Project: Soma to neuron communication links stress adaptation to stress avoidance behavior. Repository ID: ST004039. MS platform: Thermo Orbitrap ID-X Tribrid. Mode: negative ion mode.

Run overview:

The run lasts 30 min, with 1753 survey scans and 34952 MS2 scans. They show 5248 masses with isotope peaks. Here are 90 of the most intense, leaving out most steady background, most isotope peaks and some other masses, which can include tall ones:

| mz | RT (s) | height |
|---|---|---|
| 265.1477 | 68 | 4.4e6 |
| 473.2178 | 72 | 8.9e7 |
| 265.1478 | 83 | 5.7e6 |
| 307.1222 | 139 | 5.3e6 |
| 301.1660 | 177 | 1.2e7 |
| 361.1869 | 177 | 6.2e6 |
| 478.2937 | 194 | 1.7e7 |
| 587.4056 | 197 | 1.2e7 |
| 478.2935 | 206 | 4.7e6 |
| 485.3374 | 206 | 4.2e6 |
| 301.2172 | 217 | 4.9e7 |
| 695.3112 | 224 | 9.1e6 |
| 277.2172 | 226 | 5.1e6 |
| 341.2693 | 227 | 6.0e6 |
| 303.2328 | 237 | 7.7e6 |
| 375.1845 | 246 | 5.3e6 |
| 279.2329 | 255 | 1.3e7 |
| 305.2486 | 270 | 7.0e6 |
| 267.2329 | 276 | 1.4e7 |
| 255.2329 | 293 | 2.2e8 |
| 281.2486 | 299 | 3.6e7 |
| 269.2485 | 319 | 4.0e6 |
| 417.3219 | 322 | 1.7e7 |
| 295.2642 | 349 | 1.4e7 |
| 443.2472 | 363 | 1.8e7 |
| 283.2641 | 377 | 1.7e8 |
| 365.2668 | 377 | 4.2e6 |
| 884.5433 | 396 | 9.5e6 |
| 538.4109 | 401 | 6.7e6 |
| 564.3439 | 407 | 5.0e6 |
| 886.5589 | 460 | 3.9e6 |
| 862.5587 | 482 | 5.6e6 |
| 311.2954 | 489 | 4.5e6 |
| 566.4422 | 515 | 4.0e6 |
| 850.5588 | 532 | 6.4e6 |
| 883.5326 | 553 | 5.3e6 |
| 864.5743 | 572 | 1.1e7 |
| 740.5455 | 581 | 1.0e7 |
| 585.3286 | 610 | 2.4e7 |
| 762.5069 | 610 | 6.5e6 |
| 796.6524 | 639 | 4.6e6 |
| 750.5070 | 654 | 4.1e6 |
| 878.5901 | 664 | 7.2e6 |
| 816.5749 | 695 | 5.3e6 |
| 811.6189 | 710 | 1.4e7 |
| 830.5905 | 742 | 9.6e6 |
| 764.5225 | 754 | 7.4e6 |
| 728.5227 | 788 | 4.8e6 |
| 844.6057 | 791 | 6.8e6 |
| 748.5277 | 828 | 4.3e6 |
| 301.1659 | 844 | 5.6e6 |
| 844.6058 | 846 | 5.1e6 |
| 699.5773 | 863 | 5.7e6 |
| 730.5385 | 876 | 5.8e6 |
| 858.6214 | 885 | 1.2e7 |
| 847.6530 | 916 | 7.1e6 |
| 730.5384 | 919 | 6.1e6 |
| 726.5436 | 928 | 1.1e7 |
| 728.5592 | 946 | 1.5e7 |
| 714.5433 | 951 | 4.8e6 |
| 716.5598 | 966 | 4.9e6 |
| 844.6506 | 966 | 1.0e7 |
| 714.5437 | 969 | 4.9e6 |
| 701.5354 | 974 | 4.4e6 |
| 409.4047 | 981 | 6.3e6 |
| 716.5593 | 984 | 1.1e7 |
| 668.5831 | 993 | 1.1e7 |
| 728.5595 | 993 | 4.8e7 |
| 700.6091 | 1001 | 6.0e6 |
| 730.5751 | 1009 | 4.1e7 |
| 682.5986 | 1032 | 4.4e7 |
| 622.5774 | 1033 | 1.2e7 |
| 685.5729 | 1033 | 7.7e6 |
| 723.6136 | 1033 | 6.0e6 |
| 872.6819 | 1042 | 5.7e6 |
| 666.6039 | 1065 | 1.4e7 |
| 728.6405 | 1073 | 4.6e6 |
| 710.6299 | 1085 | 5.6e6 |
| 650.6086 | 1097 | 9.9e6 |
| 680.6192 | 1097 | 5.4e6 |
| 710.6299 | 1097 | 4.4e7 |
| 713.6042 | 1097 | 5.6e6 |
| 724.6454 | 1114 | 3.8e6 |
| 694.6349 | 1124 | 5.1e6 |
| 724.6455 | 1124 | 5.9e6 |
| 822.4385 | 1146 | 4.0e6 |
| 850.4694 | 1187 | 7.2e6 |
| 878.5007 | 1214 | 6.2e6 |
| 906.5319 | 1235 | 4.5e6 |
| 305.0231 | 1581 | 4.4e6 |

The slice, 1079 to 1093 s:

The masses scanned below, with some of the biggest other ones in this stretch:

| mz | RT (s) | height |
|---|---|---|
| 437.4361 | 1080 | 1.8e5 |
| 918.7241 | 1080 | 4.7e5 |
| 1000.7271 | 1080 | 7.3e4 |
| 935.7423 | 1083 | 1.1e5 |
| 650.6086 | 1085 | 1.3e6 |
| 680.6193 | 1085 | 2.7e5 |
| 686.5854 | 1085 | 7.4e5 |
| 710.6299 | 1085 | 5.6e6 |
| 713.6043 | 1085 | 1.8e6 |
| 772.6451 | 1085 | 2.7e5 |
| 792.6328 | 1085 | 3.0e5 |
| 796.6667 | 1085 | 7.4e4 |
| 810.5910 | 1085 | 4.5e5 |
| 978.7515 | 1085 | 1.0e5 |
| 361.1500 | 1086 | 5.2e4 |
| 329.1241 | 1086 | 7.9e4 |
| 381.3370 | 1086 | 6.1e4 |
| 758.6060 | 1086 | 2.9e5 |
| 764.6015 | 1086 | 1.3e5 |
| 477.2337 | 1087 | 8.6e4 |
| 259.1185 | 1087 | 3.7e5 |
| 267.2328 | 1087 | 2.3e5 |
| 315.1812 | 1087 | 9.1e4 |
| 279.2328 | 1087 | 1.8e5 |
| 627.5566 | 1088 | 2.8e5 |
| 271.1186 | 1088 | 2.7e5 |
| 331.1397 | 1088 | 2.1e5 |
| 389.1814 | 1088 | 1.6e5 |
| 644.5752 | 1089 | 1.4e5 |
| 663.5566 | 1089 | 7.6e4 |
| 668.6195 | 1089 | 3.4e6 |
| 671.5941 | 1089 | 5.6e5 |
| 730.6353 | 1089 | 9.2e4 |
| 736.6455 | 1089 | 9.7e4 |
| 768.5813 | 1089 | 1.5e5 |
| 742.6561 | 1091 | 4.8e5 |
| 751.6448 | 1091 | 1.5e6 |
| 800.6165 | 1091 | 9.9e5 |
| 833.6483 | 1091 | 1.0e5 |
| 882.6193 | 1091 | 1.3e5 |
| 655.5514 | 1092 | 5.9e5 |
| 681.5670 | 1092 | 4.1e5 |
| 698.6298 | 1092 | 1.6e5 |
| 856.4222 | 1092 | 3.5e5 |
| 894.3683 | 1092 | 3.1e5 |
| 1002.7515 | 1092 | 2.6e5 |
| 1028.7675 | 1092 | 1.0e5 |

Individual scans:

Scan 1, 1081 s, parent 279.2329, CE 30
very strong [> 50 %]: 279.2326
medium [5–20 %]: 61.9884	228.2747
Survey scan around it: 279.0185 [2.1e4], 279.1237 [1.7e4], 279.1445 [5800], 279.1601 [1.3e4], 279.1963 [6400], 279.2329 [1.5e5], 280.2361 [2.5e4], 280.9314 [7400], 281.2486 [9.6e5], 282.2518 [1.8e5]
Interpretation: Ion formula probably C18H31O2-. This ion alone may not settle the call.

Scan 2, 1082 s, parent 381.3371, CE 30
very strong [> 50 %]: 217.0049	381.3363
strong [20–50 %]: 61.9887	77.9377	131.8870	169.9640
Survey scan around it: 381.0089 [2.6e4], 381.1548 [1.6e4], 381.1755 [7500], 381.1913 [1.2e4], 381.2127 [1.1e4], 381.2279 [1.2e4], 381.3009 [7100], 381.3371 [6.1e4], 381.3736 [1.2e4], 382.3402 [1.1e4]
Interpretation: Ion formula probably C24H45O3-. This scan alone may not settle the call. Much of the strong signal is not assigned to this ion. The spectrum may be mixed.

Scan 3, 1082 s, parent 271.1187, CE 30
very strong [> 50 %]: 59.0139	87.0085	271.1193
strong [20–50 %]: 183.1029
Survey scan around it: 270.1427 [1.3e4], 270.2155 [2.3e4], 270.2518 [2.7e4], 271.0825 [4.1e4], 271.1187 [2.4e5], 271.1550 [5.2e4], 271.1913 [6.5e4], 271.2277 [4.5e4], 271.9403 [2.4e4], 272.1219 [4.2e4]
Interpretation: Ion formula C13H19O6-; adduct and structure open.
Peak formulas, by exact mass:
  m/z 59.0139 C2H3O2-
  m/z 87.0085 C3H3O3-
  m/z 183.1029 C10H15O3- (loss of C3H4O3)
  m/z 271.1193 C13H19O6- precursor

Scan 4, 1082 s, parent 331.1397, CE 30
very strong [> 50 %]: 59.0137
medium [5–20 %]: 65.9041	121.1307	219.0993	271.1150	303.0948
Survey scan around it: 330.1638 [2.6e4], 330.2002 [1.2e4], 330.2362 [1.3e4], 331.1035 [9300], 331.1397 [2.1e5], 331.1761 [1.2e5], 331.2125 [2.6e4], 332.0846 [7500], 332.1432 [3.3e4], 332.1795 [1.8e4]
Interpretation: Ion formula probably C15H23O8-.
Peak formulas, by exact mass:
  m/z 59.0137 C2H3O2-

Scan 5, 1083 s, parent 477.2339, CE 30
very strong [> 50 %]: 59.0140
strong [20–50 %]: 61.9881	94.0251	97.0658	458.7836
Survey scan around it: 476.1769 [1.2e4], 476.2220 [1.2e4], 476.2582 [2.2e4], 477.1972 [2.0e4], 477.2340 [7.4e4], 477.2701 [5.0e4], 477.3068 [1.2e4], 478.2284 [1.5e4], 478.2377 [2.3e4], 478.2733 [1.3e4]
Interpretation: Ion formula C22H37O11-; adduct and structure open. This scan alone may not settle the call. The spectrum may be mixed.
Peak formulas, by exact mass:
  m/z 59.0140 C2H3O2-
  m/z 97.0658 C6H9O-

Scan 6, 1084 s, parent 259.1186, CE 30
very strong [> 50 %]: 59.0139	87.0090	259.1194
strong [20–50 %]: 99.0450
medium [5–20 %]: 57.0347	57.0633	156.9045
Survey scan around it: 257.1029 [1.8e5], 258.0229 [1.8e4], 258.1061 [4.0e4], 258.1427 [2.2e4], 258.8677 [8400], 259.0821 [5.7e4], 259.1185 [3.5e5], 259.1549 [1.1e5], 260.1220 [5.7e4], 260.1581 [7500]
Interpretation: Ion formula C12H19O6-; adduct and structure open.
Peak formulas, by exact mass:
  m/z 57.0347 C3H5O-
  m/z 59.0139 C2H3O2-
  m/z 87.0090 C3H3O3-
  m/z 99.0450 C5H7O2-
  m/z 259.1194 C12H19O6- precursor

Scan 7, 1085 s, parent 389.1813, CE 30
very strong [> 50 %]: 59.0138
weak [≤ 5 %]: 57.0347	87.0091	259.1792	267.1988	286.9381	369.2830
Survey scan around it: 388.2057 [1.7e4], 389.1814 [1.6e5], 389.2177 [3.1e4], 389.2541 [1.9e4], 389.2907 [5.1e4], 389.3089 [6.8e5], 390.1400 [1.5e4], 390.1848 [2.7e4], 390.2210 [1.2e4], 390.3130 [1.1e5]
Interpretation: Ion formula C18H29O9-; adduct and structure open.
Peak formulas, by exact mass:
  m/z 59.0138 C2H3O2-

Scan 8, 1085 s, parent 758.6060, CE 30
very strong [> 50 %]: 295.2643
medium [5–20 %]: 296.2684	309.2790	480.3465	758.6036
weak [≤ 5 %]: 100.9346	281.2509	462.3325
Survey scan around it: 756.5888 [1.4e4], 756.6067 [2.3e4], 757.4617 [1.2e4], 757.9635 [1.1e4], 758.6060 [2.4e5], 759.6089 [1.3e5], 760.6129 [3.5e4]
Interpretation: Ion formula C43H85NO7P-; adduct and structure open. Class: Glycerophospholipids.
Peak formulas, by exact mass:
  m/z 295.2643 C19H35O2-
  m/z 309.2790 C20H37O2-
  m/z 480.3465 C24H51NO6P-
  m/z 758.6036 C43H85NO7P- precursor

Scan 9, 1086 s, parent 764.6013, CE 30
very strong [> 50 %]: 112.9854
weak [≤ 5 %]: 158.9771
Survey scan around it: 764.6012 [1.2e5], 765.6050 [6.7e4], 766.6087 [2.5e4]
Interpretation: Tentatively the lipid Cer 41:1;O3 (C41H81NO4, [M+CF3COO]-). This ion alone may not settle the call.
Peak formulas, by exact mass:
  m/z 112.9854 C2F3O2-

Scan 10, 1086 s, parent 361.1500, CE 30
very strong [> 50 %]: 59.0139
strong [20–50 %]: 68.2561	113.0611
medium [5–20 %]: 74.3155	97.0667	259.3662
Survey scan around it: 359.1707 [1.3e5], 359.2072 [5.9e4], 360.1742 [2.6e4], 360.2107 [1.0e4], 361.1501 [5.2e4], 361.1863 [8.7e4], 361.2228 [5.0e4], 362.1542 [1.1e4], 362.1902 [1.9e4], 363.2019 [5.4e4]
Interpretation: Ion formula C16H25O9-; adduct and structure open. The spectrum may be mixed.
Peak formulas, by exact mass:
  m/z 59.0139 C2H3O2-
  m/z 97.0667 C6H9O-
  m/z 113.0611 C6H9O2-

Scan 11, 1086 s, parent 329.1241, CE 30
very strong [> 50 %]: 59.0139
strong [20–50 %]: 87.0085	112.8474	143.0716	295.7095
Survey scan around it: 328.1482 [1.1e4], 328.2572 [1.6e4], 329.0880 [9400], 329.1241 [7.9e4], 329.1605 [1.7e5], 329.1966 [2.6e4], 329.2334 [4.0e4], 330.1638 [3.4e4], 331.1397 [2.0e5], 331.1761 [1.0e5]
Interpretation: Ion formula probably C15H21O8-. The spectrum may be mixed.
Peak formulas, by exact mass:
  m/z 59.0139 C2H3O2-
  m/z 87.0085 C3H3O3-
  m/z 143.0716 C7H11O3-

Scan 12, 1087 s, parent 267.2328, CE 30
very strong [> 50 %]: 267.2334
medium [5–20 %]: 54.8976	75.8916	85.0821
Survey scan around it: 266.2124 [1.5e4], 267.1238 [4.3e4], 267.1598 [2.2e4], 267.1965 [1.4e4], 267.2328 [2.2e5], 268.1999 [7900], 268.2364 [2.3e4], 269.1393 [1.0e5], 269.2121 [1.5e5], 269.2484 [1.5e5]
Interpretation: Ion formula probably C17H31O2-. This scan alone may not settle the call.

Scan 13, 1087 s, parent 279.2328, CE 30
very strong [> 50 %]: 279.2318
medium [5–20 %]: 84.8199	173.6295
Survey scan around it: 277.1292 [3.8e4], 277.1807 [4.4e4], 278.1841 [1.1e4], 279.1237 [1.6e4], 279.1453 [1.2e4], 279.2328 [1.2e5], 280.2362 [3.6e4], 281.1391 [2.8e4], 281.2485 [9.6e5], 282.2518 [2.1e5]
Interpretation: Ion formula C18H31O2-; adduct and structure open. Possibly formed in the source.

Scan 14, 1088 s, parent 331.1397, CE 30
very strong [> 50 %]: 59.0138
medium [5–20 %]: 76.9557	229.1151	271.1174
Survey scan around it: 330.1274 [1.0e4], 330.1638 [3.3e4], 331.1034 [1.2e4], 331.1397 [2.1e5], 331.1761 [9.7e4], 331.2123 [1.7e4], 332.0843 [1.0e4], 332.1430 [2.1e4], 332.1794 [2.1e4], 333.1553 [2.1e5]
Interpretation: Ion formula C15H23O8-; adduct and structure open.
Peak formulas, by exact mass:
  m/z 59.0138 C2H3O2-

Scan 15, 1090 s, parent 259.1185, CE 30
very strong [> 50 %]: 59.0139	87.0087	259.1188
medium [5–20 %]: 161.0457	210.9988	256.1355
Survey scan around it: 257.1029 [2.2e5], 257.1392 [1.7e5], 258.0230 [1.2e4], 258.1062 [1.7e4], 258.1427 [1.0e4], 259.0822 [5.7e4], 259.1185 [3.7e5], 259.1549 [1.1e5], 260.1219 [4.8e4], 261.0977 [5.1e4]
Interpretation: Ion formula C12H19O6-; adduct and structure open.
Peak formulas, by exact mass:
  m/z 59.0139 C2H3O2-
  m/z 87.0087 C3H3O3-
  m/z 161.0457 C6H9O5- (loss of C6H10O)
  m/z 259.1188 C12H19O6- precursor

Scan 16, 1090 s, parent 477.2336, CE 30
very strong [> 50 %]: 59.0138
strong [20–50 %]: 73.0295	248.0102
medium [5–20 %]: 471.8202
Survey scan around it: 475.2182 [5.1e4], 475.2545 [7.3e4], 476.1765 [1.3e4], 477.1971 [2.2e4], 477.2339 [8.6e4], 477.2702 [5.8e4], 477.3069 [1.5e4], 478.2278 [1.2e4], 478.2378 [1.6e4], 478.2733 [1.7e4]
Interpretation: Ion formula C22H37O11-; adduct and structure open.
Peak formulas, by exact mass:
  m/z 59.0138 C2H3O2-
  m/z 73.0295 C3H5O2-

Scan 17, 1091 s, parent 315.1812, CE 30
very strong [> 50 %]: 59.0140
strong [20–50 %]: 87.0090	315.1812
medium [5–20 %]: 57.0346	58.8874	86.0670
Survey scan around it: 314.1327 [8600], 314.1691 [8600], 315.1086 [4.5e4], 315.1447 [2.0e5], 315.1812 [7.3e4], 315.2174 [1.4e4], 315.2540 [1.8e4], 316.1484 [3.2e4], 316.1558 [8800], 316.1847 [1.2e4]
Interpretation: Ion formula C16H27O6-; adduct and structure open.
Peak formulas, by exact mass:
  m/z 57.0346 C3H5O-
  m/z 59.0140 C2H3O2-
  m/z 87.0090 C3H3O3-
  m/z 315.1812 C16H27O6- precursor

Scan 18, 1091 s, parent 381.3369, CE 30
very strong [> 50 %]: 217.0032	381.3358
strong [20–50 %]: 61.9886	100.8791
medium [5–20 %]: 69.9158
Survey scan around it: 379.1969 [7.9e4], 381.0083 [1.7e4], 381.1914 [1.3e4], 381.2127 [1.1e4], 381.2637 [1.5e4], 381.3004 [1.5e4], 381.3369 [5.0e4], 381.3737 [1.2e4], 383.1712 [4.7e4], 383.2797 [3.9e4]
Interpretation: Ion formula probably C24H45O3-. This scan alone may not settle the call. Much of the strong signal is not assigned to this ion. The spectrum may be mixed.

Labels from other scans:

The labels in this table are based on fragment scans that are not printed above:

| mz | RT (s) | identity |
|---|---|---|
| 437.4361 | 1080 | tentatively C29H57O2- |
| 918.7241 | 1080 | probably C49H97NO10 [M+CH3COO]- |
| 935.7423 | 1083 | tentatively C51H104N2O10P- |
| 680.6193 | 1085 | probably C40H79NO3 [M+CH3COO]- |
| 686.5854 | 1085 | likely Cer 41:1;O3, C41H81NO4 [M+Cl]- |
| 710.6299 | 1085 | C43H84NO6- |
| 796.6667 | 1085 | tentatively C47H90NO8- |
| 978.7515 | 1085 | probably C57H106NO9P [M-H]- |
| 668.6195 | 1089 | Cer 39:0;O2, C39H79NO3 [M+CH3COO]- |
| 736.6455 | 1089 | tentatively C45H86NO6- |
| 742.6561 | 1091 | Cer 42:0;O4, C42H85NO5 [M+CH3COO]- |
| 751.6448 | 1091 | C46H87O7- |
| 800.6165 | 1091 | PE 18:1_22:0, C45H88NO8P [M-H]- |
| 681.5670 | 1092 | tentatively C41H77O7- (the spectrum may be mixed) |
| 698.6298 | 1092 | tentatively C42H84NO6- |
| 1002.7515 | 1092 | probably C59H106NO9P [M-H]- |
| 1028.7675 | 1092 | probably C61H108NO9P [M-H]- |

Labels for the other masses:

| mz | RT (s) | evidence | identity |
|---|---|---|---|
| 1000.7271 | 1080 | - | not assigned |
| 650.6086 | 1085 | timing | probably [M-H]- of the molecule that gives 686.5854 (likely Cer 41:1;O3) |
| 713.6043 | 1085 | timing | probably [M+NO3]- of the molecule that gives 686.5854 (likely Cer 41:1;O3) |
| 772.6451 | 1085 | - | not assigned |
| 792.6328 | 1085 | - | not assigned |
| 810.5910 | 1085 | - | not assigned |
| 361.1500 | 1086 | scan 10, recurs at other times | C16H25O9- (the spectrum may be mixed) (perhaps background, or a peak's tail) |
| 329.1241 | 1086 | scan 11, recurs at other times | tentatively C15H21O8- (the spectrum may be mixed) (perhaps background, or a peak's tail) |
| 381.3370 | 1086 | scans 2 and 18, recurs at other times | tentatively C24H45O3- (the spectrum may be mixed) (perhaps background, or a peak's tail) |
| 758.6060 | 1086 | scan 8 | C43H85NO7P- |
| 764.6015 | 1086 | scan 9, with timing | probably [M+CF3COO]- of the molecule that gives 686.5854 (likely Cer 41:1;O3) |
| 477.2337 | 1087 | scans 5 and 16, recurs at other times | probably C22H37O11- (the spectrum may be mixed) (perhaps background, or a peak's tail) |
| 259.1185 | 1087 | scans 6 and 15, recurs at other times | C12H19O6- (perhaps background, or a peak's tail) |
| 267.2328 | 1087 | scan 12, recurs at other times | tentatively C17H31O2- (perhaps background, or a peak's tail) |
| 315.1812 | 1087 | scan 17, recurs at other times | C16H27O6- (perhaps background, or a peak's tail) |
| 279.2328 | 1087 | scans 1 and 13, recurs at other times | tentatively C18H31O2- (perhaps background, or a peak's tail) |
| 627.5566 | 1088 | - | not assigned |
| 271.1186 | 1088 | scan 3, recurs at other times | C13H19O6- (perhaps background, or a peak's tail) |
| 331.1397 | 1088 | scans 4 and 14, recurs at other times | tentatively C15H23O8- (perhaps background, or a peak's tail) |
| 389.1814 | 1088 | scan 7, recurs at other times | C18H29O9- (perhaps background, or a peak's tail) |
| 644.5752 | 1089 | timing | probably [M+Cl]- of the molecule that gives 668.6195 (Cer 39:0;O2) |
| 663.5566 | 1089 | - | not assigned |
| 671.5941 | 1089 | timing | probably [M+NO3]- of the molecule that gives 668.6195 (Cer 39:0;O2) |
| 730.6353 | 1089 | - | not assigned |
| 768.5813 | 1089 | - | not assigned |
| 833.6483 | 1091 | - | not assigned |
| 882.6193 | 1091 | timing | probably [M-H+CH3COONa]- of the molecule that gives 800.6165 (PE 18:1_22:0) |
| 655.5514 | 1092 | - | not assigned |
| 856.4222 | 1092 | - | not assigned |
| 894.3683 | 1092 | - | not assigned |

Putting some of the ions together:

- At 1085 s, 4 masses probably come from one molecule, likely Cer 41:1;O3 (C41H81NO4): 686.5854 [M+Cl]-, 650.6086 [M-H]-, 713.6043 [M+NO3]- and 764.6015 [M+CF3COO]-.
- At 1089 s, 3 masses probably come from one molecule, Cer 39:0;O2 (C39H79NO3): 668.6195 [M+CH3COO]-, 644.5752 [M+Cl]- and 671.5941 [M+NO3]-.
- At 1091 s, 2 masses probably come from one molecule, PE 18:1_22:0 (C45H88NO8P): 800.6165 [M-H]- and 882.6193 [M-H+CH3COONa]-.